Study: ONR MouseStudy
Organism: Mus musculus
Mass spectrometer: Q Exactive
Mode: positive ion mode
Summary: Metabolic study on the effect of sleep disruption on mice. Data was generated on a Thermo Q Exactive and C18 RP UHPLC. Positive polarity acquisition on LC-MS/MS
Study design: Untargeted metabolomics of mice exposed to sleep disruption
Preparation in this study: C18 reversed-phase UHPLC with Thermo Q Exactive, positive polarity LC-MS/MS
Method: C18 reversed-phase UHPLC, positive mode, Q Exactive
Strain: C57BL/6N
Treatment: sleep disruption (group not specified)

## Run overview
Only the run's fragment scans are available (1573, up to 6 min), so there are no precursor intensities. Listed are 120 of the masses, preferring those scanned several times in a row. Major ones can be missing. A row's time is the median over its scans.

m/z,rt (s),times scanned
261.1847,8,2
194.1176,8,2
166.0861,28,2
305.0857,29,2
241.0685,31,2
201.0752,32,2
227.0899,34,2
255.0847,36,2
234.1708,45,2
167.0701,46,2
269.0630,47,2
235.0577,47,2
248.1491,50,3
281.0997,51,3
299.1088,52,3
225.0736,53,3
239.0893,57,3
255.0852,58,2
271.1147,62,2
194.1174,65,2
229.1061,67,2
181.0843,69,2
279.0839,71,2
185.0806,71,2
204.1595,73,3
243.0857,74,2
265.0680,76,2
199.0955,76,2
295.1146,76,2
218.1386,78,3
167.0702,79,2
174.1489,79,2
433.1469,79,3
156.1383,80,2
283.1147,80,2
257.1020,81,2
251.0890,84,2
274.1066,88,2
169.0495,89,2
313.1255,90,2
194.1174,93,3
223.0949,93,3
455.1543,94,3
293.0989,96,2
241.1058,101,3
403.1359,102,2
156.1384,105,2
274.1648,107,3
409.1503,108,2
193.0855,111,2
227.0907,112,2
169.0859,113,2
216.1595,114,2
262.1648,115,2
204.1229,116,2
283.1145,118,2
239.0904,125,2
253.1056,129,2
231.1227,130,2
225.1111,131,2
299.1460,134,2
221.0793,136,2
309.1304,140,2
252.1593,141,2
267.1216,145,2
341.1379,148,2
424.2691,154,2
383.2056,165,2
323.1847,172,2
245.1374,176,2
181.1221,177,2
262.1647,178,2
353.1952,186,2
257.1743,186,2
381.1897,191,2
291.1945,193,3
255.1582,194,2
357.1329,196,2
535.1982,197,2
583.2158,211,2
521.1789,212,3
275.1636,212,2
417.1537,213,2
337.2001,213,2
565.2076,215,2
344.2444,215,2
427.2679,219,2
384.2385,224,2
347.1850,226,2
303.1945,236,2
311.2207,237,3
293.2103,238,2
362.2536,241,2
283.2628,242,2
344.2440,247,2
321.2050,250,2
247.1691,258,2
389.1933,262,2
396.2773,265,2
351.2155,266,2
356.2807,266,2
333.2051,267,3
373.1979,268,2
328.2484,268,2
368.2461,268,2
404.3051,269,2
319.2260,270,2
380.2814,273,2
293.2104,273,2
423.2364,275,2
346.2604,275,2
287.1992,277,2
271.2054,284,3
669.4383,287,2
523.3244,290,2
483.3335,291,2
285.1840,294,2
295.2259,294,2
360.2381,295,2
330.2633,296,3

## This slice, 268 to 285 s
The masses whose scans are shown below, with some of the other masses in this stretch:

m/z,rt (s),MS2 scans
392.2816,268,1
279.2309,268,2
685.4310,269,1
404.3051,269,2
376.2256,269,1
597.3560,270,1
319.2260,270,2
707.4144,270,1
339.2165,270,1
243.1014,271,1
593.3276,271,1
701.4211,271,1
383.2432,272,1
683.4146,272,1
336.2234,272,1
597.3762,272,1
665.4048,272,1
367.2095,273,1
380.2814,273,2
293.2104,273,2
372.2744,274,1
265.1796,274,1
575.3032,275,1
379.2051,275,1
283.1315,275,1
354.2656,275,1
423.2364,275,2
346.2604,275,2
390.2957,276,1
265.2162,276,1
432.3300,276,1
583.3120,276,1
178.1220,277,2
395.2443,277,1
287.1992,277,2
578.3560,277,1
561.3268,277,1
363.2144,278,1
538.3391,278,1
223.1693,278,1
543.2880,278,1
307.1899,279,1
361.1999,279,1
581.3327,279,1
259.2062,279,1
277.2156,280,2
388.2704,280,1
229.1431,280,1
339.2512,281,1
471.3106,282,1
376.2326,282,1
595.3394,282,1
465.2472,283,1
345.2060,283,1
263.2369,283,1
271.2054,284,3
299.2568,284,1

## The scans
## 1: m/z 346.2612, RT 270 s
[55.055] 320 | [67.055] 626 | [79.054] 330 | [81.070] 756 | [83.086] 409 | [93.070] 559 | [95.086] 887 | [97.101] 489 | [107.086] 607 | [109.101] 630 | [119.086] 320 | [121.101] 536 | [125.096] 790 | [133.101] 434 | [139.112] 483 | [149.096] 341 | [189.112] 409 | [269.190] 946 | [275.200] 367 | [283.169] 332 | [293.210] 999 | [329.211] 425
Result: Likely formula C18H32O5 ([M+NH4]+, ion C18H36NO5+).
Fragment ions:
55.055 = C4H7+
67.055 = C5H7+
79.054 = C6H7+
81.070 = C6H9+
83.086 = C6H11+
93.070 = C7H9+
95.086 = C7H11+
97.101 = C7H13+
107.086 = C8H11+
109.101 = C8H13+
119.086 = C9H11+
125.096 = C8H13O+
139.112 = C9H15O+
149.096 = C10H13O+
189.112 = C9H17O4+ loss of C9H19NO
275.200 = C18H27O2+
293.210 = C18H29O3+ loss of 2 H2O + NH3

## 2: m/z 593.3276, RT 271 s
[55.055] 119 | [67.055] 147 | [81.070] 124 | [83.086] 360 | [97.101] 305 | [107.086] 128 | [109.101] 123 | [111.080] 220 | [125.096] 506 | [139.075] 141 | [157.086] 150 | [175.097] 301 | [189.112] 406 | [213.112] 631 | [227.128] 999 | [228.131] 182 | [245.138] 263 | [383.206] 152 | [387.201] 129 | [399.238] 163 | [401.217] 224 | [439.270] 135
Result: Tentative formulas, best first: C32H49O10+, score 0.08. By mass alone: 109.101 C8H13+, 107.086 C8H11+, 97.101 C7H13+, 83.086 C6H11+, 81.070 C6H9+, 67.055 C5H7+, 55.055 C4H7+.

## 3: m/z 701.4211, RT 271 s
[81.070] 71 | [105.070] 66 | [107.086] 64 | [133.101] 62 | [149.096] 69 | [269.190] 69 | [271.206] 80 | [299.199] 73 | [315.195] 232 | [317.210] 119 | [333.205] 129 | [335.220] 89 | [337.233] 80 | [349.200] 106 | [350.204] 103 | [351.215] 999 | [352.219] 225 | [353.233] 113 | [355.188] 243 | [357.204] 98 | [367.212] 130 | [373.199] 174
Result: The ion at 351.215 would be the monomer if this is a proton-bound dimer. By mass alone: 107.086 C8H11+, 105.070 C8H9+, 81.070 C6H9+.

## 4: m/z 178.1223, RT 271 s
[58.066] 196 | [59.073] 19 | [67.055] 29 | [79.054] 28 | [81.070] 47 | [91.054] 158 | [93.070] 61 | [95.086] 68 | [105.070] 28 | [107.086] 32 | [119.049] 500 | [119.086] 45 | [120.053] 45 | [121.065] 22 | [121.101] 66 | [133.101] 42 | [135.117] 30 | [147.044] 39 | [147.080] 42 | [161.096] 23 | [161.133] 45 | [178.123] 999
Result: The ion is C11H16NO+.
Fragment ions:
58.066 = C3H8N+ loss of C8H8O
67.055 = C5H7+ loss of C6H9NO
79.054 = C6H7+ loss of C5H9NO
81.070 = C6H9+ loss of C5H7NO
91.054 = C7H7+ loss of C4H9NO
93.070 = C7H9+ loss of C4H7NO
95.086 = C7H11+ loss of C4H5NO
105.070 = C8H9+ loss of C3H7NO
107.086 = C8H11+ loss of C3H5NO
119.049 = C8H7O+ loss of C3H9N
119.086 = C9H11+ loss of C2H5NO
121.065 = C8H9O+ loss of C3H7N
135.117 = C10H15+ loss of HNCO
147.080 = C10H11O+ loss of CH5N
161.096 = C11H13O+ loss of NH3
178.123 = C11H16NO+ (precursor)
Structure candidates for C11H16NO [M]+, most likely first:
(2-formylphenyl)methyl-trimethylazanium, C[N+](C)(C)Cc1ccccc1C=O, p=16%
trimethyl(phenacyl)azanium, C[N+](C)(C)CC(=O)c1ccccc1, p=9%
(3-formylphenyl)methyl-trimethylazanium, C[N+](C)(C)Cc1cccc(C=O)c1, p=6%
something else, p=69%

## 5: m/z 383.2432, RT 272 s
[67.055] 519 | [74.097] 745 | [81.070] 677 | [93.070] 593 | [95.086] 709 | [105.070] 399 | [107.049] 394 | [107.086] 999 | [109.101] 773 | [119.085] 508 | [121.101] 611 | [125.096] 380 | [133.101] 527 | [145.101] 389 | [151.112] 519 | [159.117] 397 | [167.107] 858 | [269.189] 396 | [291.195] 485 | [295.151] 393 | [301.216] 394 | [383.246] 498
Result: Best ion formula, uncertain: C21H35O6+.
Fragment ions:
67.055 = C5H7+
81.070 = C6H9+
93.070 = C7H9+
95.086 = C7H11+
105.070 = C8H9+
107.049 = C7H7O+
107.086 = C8H11+
109.101 = C8H13+
119.085 = C9H11+
125.096 = C8H13O+
145.101 = C11H13+
151.112 = C10H15O+
159.117 = C12H15+
167.107 = C10H15O2+
269.189 = C19H25O+
291.195 = C18H27O3+ loss of C3H8O3
301.216 = C20H29O2+
383.246 = C21H35O6+ (precursor)

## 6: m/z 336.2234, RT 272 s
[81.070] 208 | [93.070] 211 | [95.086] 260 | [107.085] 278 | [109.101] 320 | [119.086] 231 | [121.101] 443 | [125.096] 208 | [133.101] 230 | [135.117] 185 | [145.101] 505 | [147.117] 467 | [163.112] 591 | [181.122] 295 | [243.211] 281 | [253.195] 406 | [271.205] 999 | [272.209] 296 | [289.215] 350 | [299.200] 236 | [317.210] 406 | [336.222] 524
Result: By mass alone: 135.117 C10H15+, 119.086 C9H11+, 109.101 C8H13+, 107.085 C8H11+, 95.086 C7H11+, 93.070 C7H9+, 81.070 C6H9+.

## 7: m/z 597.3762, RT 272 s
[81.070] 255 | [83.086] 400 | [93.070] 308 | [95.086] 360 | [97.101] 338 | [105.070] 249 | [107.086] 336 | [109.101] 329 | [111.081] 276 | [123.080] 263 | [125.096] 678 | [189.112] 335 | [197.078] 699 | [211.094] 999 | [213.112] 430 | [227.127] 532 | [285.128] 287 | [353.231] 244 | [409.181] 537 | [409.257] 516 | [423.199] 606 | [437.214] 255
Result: The ion is C36H53O7+. A better scan would help confirm this.
Fragment ions:
81.070 = C6H9+
83.086 = C6H11+
93.070 = C7H9+
95.086 = C7H11+
97.101 = C7H13+
105.070 = C8H9+
107.086 = C8H11+
109.101 = C8H13+
111.081 = C7H11O+
123.080 = C8H11O+
125.096 = C8H13O+
189.112 = C9H17O4+
213.112 = C11H17O4+
227.127 = C12H19O4+
285.128 = C21H17O+
353.231 = C20H33O5+
409.257 = C23H37O6+ loss of C13H16O

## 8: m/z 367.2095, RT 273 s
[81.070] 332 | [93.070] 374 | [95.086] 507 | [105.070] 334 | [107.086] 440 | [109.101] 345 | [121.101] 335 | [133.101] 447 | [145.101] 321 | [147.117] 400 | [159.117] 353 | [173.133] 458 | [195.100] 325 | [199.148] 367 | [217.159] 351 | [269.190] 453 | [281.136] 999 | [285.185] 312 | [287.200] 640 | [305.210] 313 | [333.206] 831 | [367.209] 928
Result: Best ion formula, uncertain: C20H31O6+. This ion alone may not settle the call.
Fragment ions:
81.070 = C6H9+
93.070 = C7H9+
95.086 = C7H11+
105.070 = C8H9+
107.086 = C8H11+
109.101 = C8H13+
145.101 = C11H13+
147.117 = C11H15+
159.117 = C12H15+
173.133 = C13H17+ loss of C7H14O6
195.100 = C11H15O3+ loss of C9H16O3
199.148 = C15H19+ loss of C5H12O6
217.159 = C15H21O+ loss of C5H10O5
269.190 = C19H25O+
285.185 = C19H25O2+
287.200 = C19H27O2+ loss of CH4O4
305.210 = C19H29O3+ loss of CH2O3
367.209 = C20H31O6+ (precursor)

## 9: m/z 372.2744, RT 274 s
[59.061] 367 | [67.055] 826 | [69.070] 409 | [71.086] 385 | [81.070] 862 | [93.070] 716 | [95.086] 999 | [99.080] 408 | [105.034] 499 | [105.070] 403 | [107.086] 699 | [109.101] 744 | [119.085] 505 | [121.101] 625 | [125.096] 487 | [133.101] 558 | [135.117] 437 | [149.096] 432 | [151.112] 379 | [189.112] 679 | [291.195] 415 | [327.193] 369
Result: The ion is C20H38NO5+.
Fragment ions:
67.055 = C5H7+
69.070 = C5H9+
71.086 = C5H11+
81.070 = C6H9+
93.070 = C7H9+
95.086 = C7H11+
99.080 = C6H11O+
105.034 = C7H5O+
105.070 = C8H9+
107.086 = C8H11+
109.101 = C8H13+
119.085 = C9H11+
125.096 = C8H13O+
135.117 = C10H15+
149.096 = C10H13O+
151.112 = C10H15O+
189.112 = C9H17O4+ loss of C11H21NO
291.195 = C18H27O3+

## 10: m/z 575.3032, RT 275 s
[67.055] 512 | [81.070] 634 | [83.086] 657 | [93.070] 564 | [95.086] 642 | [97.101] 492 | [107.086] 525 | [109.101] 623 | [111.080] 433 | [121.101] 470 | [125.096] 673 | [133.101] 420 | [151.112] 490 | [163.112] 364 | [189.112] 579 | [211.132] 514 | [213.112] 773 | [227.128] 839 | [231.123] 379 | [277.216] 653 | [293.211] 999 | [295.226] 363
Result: Best ion formula, uncertain: C28H47O12+.
Fragment ions:
67.055 = C5H7+
81.070 = C6H9+
83.086 = C6H11+
93.070 = C7H9+
95.086 = C7H11+
97.101 = C7H13+
107.086 = C8H11+
109.101 = C8H13+
111.080 = C7H11O+
125.096 = C8H13O+
151.112 = C10H15O+
163.112 = C11H15O+
189.112 = C9H17O4+
211.132 = C12H19O3+
213.112 = C11H17O4+
227.128 = C12H19O4+
231.123 = C11H19O5+
277.216 = C18H29O2+
293.211 = C18H29O3+
295.226 = C18H31O3+

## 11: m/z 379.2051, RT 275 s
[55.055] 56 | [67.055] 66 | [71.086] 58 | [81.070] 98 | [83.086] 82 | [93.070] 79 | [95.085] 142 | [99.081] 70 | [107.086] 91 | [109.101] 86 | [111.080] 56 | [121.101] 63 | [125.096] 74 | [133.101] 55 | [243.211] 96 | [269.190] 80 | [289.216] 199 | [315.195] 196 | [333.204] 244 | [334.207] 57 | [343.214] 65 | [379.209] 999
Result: By mass alone: 109.101 C8H13+, 107.086 C8H11+, 95.085 C7H11+, 93.070 C7H9+, 83.086 C6H11+, 81.070 C6H9+, 71.086 C5H11+, 67.055 C5H7+, 55.055 C4H7+.

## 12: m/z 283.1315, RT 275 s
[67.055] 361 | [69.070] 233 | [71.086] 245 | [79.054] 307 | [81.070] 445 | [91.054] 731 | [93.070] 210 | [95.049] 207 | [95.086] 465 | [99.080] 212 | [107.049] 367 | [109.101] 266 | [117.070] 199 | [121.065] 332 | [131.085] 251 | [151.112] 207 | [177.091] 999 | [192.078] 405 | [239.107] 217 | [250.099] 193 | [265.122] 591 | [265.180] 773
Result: The ion is C18H19O3+.
Fragment ions:
67.055 = C5H7+
69.070 = C5H9+
71.086 = C5H11+
79.054 = C6H7+
81.070 = C6H9+
91.054 = C7H7+ loss of C11H12O3
93.070 = C7H9+ loss of C11H10O3
95.049 = C6H7O+ loss of C12H12O2
95.086 = C7H11+ loss of C11H8O3
99.080 = C6H11O+ loss of C12H8O2
107.049 = C7H7O+ loss of C11H12O2
109.101 = C8H13+ loss of C10H6O3
117.070 = C9H9+ loss of C9H10O3
121.065 = C8H9O+ loss of C10H10O2
131.085 = C10H11+ loss of C8H8O3
151.112 = C10H15O+ loss of C8H4O2
177.091 = C11H13O2+ loss of C7H6O
239.107 = C16H15O2+ loss of C2H4O
265.122 = C18H17O2+ loss of H2O

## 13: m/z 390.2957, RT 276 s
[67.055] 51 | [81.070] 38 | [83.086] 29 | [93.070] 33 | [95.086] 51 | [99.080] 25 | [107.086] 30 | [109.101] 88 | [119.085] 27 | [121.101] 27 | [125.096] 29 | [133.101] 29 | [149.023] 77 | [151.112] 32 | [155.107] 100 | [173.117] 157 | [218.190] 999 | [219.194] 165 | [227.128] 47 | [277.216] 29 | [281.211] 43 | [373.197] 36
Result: By mass alone: 109.101 C8H13+, 95.086 C7H11+, 67.055 C5H7+.

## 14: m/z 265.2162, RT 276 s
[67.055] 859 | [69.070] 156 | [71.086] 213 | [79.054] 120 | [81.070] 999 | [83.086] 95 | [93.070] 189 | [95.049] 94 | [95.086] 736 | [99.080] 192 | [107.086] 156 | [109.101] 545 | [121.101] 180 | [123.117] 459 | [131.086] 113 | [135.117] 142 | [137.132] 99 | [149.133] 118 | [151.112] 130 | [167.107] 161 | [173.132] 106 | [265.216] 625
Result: The ion is C17H29O2+.
Fragment ions:
67.055 = C5H7+ loss of C12H22O2
69.070 = C5H9+ loss of C12H20O2
71.086 = C5H11+ loss of C12H18O2
79.054 = C6H7+ loss of C11H22O2
81.070 = C6H9+ loss of C11H20O2
83.086 = C6H11+ loss of C11H18O2
93.070 = C7H9+ loss of C10H20O2
95.049 = C6H7O+ loss of C11H22O
95.086 = C7H11+ loss of C10H18O2
99.080 = C6H11O+ loss of C11H18O
107.086 = C8H11+ loss of C9H18O2
109.101 = C8H13+ loss of C9H16O2
123.117 = C9H15+ loss of C8H14O2
131.086 = C10H11+
135.117 = C10H15+ loss of C7H14O2
137.132 = C10H17+ loss of C7H12O2
149.133 = C11H17+ loss of C6H12O2
151.112 = C10H15O+ loss of C7H14O
167.107 = C10H15O2+ loss of C7H14
265.216 = C17H29O2+ (precursor)

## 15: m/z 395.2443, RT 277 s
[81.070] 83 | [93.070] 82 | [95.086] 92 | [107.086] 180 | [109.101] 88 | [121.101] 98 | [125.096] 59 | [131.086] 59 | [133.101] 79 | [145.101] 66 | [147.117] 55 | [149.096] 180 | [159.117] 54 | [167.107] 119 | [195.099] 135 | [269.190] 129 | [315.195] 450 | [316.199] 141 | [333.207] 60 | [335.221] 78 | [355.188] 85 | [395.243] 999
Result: Best ion formula, uncertain: C22H35O6+.
Fragment ions:
81.070 = C6H9+
93.070 = C7H9+
95.086 = C7H11+
107.086 = C8H11+
109.101 = C8H13+
125.096 = C8H13O+
131.086 = C10H11+
145.101 = C11H13+
147.117 = C11H15+
149.096 = C10H13O+
159.117 = C12H15+
167.107 = C10H15O2+
269.190 = C19H25O+
315.195 = C20H27O3+
333.207 = C20H29O4+ loss of C2H6O2
335.221 = C20H31O4+ loss of C2H4O2
395.243 = C22H35O6+ (precursor)

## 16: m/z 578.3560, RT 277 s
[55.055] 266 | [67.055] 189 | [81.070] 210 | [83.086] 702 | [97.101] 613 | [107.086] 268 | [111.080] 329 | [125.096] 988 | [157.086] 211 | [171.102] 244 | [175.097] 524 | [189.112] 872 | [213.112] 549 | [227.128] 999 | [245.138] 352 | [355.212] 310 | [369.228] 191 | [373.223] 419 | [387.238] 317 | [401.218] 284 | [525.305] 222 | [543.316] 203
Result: Best ion formula, uncertain: C28H52NO11+.
Fragment ions:
55.055 = C4H7+
67.055 = C5H7+
81.070 = C6H9+
83.086 = C6H11+
97.101 = C7H13+
107.086 = C8H11+
111.080 = C7H11O+
125.096 = C8H13O+
157.086 = C8H13O3+
171.102 = C9H15O3+
175.097 = C8H15O4+
189.112 = C9H17O4+
213.112 = C11H17O4+
227.128 = C12H19O4+
245.138 = C12H21O5+
355.212 = C19H31O6+
369.228 = C20H33O6+
373.223 = C19H33O7+
387.238 = C20H35O7+ loss of C8H17NO4
401.218 = C20H33O8+ loss of C8H19NO3
525.305 = C28H45O9+ loss of 2 H2O + NH3
543.316 = C28H47O10+ loss of H2O + NH3

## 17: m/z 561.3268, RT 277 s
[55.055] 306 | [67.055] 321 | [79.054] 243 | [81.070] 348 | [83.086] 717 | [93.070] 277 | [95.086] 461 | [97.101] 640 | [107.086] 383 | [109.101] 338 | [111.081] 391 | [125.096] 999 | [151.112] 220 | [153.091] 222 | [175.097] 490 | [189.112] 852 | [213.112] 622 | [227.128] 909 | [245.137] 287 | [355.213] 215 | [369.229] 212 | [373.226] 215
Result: Best ion formula, uncertain: C28H49O11+.
Fragment ions:
55.055 = C4H7+
67.055 = C5H7+
79.054 = C6H7+
81.070 = C6H9+
83.086 = C6H11+
93.070 = C7H9+
95.086 = C7H11+
97.101 = C7H13+
107.086 = C8H11+
109.101 = C8H13+
111.081 = C7H11O+
125.096 = C8H13O+
151.112 = C10H15O+
153.091 = C9H13O2+
175.097 = C8H15O4+
189.112 = C9H17O4+
213.112 = C11H17O4+
227.128 = C12H19O4+
245.137 = C12H21O5+
355.213 = C19H31O6+
369.229 = C20H33O6+ loss of C8H16O5

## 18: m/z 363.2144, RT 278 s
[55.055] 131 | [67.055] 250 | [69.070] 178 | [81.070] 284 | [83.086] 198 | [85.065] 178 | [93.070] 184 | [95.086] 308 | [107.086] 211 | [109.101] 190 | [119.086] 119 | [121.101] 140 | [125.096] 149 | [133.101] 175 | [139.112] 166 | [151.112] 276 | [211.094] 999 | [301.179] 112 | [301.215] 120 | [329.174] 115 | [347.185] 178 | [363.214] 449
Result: Best ion formula, uncertain: C19H32NaO5+. This ion alone may not settle the call.
Fragment ions:
55.055 = C4H7+
67.055 = C5H7+
69.070 = C5H9+
81.070 = C6H9+
83.086 = C6H11+
85.065 = C5H9O+
93.070 = C7H9+
95.086 = C7H11+
107.086 = C8H11+
109.101 = C8H13+
119.086 = C9H11+
125.096 = C8H13O+
139.112 = C9H15O+
151.112 = C10H15O+
211.094 = C9H16NaO4+ loss of C10H16O
301.215 = C18H30NaO2+ loss of CH2O3
347.185 = C18H28NaO5+ loss of CH4
363.214 = C19H32NaO5+ (precursor)

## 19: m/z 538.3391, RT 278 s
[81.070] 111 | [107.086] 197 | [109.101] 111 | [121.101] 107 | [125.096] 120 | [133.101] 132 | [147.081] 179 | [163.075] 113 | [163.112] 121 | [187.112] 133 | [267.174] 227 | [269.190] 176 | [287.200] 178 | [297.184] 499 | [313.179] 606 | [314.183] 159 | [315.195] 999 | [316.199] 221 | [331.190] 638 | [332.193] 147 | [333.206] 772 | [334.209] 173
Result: By mass alone: 109.101 C8H13+, 107.086 C8H11+, 81.070 C6H9+.

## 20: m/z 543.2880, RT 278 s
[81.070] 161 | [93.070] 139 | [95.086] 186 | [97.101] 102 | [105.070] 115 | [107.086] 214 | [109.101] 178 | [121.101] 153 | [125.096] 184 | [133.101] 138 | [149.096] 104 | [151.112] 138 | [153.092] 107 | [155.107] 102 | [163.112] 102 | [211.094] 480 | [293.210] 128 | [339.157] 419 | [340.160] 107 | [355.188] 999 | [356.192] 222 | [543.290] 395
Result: By mass alone: 109.101 C8H13+, 107.086 C8H11+, 105.070 C8H9+, 97.101 C7H13+, 95.086 C7H11+, 93.070 C7H9+, 81.070 C6H9+.

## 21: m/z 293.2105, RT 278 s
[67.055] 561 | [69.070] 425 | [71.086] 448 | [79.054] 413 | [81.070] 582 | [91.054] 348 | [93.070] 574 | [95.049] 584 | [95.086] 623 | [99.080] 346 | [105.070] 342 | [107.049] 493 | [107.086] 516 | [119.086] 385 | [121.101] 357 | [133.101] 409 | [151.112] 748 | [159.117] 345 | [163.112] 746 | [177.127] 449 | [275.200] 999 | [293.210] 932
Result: Comes out with scan 1, and together they fit one molecule, C18H32O5, as [M+NH4]+ there and [M+H-2H2O]+ here. That would make the ion C18H29O3+.
Fragment ions:
67.055 = C5H7+
69.070 = C5H9+
71.086 = C5H11+
79.054 = C6H7+
81.070 = C6H9+
91.054 = C7H7+
93.070 = C7H9+
95.049 = C6H7O+ loss of C12H22O2
95.086 = C7H11+ loss of C11H18O3
99.080 = C6H11O+ loss of C12H18O2
105.070 = C8H9+ loss of C10H20O3
107.049 = C7H7O+ loss of C11H22O2
107.086 = C8H11+ loss of C10H18O3
119.086 = C9H11+ loss of C9H18O3
151.112 = C10H15O+ loss of C8H14O2
159.117 = C12H15+ loss of C6H14O3
163.112 = C11H15O+ loss of C7H14O2
177.127 = C12H17O+ loss of C6H12O2
275.200 = C18H27O2+ loss of H2O
293.210 = C18H29O3+ (precursor)

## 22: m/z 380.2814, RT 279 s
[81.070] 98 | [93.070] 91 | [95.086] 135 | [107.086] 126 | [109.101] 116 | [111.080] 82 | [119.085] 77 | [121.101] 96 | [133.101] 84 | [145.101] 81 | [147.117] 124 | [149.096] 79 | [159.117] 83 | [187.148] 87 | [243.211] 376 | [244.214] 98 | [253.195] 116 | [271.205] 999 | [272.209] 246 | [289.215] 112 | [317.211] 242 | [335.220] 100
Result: Best ion formula, uncertain: C22H38NO4+. A better scan would help confirm this.
Fragment ions:
81.070 = C6H9+
93.070 = C7H9+
95.086 = C7H11+
107.086 = C8H11+
109.101 = C8H13+
111.080 = C7H11O+
119.085 = C9H11+
145.101 = C11H13+
147.117 = C11H15+
149.096 = C10H13O+
159.117 = C12H15+
187.148 = C14H19+ loss of C8H19NO4
243.211 = C18H27+ loss of C4H11NO4
253.195 = C19H25+
271.205 = C19H27O+
289.215 = C19H29O2+ loss of C3H9NO2
317.211 = C20H29O3+
335.220 = C20H31O4+ loss of C2H7N

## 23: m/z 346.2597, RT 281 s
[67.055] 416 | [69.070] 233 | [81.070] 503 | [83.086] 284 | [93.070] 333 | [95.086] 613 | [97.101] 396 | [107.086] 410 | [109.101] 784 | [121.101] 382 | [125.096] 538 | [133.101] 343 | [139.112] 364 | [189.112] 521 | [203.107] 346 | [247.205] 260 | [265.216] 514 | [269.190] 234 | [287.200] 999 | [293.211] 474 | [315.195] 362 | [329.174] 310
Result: Likely formula C18H32O5 ([M+NH4]+, ion C18H36NO5+). A better scan would help confirm this.
Fragment ions:
67.055 = C5H7+
69.070 = C5H9+
81.070 = C6H9+
83.086 = C6H11+
93.070 = C7H9+
95.086 = C7H11+
97.101 = C7H13+
107.086 = C8H11+
109.101 = C8H13+
125.096 = C8H13O+
139.112 = C9H15O+
189.112 = C9H17O4+ loss of C9H19NO
247.205 = C17H27O+
265.216 = C17H29O2+
293.211 = C18H29O3+ loss of 2 H2O + NH3

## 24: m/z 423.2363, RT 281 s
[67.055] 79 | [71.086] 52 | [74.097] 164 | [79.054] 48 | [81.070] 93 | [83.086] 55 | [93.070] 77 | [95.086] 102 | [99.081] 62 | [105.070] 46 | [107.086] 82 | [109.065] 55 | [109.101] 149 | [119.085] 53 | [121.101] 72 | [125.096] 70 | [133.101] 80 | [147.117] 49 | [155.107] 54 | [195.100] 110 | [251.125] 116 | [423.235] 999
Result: Likely formula C21H36O7 ([M+Na]+, ion C21H36NaO7+).
Fragment ions:
67.055 = C5H7+
71.086 = C5H11+
79.054 = C6H7+
81.070 = C6H9+
83.086 = C6H11+
93.070 = C7H9+
95.086 = C7H11+
99.081 = C6H11O+
105.070 = C8H9+
107.086 = C8H11+
109.065 = C7H9O+
109.101 = C8H13+
119.085 = C9H11+
125.096 = C8H13O+
147.117 = C11H15+
155.107 = C9H15O2+
195.100 = C9H16NaO3+
251.125 = C12H20NaO4+ loss of C9H16O3
423.235 = C21H36NaO7+ (precursor)

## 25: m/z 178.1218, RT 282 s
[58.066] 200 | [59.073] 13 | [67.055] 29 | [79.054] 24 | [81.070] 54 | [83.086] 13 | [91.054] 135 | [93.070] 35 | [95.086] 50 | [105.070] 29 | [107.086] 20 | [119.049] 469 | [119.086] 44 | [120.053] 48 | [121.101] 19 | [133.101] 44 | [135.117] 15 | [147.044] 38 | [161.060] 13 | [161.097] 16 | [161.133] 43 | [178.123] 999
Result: The ion is C11H16NO+.
Fragment ions:
58.066 = C3H8N+ loss of C8H8O
67.055 = C5H7+ loss of C6H9NO
79.054 = C6H7+ loss of C5H9NO
81.070 = C6H9+ loss of C5H7NO
91.054 = C7H7+ loss of C4H9NO
93.070 = C7H9+ loss of C4H7NO
95.086 = C7H11+ loss of C4H5NO
105.070 = C8H9+ loss of C3H7NO
107.086 = C8H11+ loss of C3H5NO
119.049 = C8H7O+ loss of C3H9N
119.086 = C9H11+ loss of C2H5NO
178.123 = C11H16NO+ (precursor)
Structure candidates for C11H16NO [M]+, most likely first:
(2-formylphenyl)methyl-trimethylazanium, C[N+](C)(C)Cc1ccccc1C=O, p=16%
trimethyl(phenacyl)azanium, C[N+](C)(C)CC(=O)c1ccccc1, p=9%
(3-formylphenyl)methyl-trimethylazanium, C[N+](C)(C)Cc1cccc(C=O)c1, p=6%
something else, p=69%

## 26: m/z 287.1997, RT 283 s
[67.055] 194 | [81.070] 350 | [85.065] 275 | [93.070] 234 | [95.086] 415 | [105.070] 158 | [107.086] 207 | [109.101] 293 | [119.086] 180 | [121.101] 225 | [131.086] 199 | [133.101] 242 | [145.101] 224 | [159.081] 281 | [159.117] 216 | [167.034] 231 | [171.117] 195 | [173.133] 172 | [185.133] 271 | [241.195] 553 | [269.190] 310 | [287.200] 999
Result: The ion is C19H27O2+.
Fragment ions:
67.055 = C5H7+
81.070 = C6H9+
85.065 = C5H9O+
93.070 = C7H9+ loss of C12H18O2
95.086 = C7H11+ loss of C12H16O2
105.070 = C8H9+ loss of C11H18O2
107.086 = C8H11+ loss of C11H16O2
109.101 = C8H13+ loss of C11H14O2
119.086 = C9H11+ loss of C10H16O2
131.086 = C10H11+ loss of C9H16O2
145.101 = C11H13+ loss of C8H14O2
159.081 = C11H11O+ loss of C8H16O
159.117 = C12H15+ loss of C7H12O2
171.117 = C13H15+ loss of C6H12O2
173.133 = C13H17+ loss of C6H10O2
185.133 = C14H17+ loss of C5H10O2
241.195 = C18H25+ loss of CH2O2
269.190 = C19H25O+ loss of H2O
287.200 = C19H27O2+ (precursor)

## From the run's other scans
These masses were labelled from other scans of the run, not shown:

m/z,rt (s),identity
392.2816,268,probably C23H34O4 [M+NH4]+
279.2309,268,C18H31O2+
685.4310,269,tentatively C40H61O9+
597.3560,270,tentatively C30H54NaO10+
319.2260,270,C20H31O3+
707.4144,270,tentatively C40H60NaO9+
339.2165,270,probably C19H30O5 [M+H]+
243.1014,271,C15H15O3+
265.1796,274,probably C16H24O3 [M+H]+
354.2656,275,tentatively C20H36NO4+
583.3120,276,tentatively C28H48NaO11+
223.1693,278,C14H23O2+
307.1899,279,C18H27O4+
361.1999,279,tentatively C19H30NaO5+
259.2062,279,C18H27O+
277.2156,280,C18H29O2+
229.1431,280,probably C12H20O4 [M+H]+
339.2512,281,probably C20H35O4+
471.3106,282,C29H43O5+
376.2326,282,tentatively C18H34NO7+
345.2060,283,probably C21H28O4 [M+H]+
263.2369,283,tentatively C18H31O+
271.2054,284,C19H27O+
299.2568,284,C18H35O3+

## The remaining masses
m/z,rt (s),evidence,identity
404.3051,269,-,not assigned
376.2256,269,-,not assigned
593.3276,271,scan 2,not assigned
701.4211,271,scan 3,not assigned
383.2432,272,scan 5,tentatively C21H35O6+
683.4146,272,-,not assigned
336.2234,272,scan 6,not assigned
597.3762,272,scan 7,probably C36H53O7+
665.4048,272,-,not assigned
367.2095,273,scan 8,tentatively C20H31O6+
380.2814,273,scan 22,tentatively C22H38NO4+
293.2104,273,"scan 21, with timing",probably [M+H-2H2O]+ of the molecule that gives 346.2604 (C18H32O5)
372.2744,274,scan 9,C20H38NO5+
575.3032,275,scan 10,tentatively C28H47O12+
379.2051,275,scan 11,not assigned
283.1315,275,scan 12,C18H19O3+
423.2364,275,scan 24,probably C21H36O7 [M+Na]+
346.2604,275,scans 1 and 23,probably C18H32O5 [M+NH4]+
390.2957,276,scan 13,not assigned
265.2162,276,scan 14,C17H29O2+
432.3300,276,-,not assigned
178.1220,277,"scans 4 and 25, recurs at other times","C11H16NO+ (perhaps background, or a peak's tail)"
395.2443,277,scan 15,tentatively C22H35O6+
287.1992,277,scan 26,C19H27O2+
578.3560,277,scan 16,tentatively C28H52NO11+
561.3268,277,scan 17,tentatively C28H49O11+
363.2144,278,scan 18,tentatively C19H32NaO5+
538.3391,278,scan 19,not assigned
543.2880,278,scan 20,not assigned
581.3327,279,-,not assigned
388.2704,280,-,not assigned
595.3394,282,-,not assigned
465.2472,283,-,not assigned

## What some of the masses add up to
- At 275 s, 2 masses probably come from one molecule, C18H32O5: 346.2604 [M+NH4]+ and 293.2104 [M+H-2H2O]+.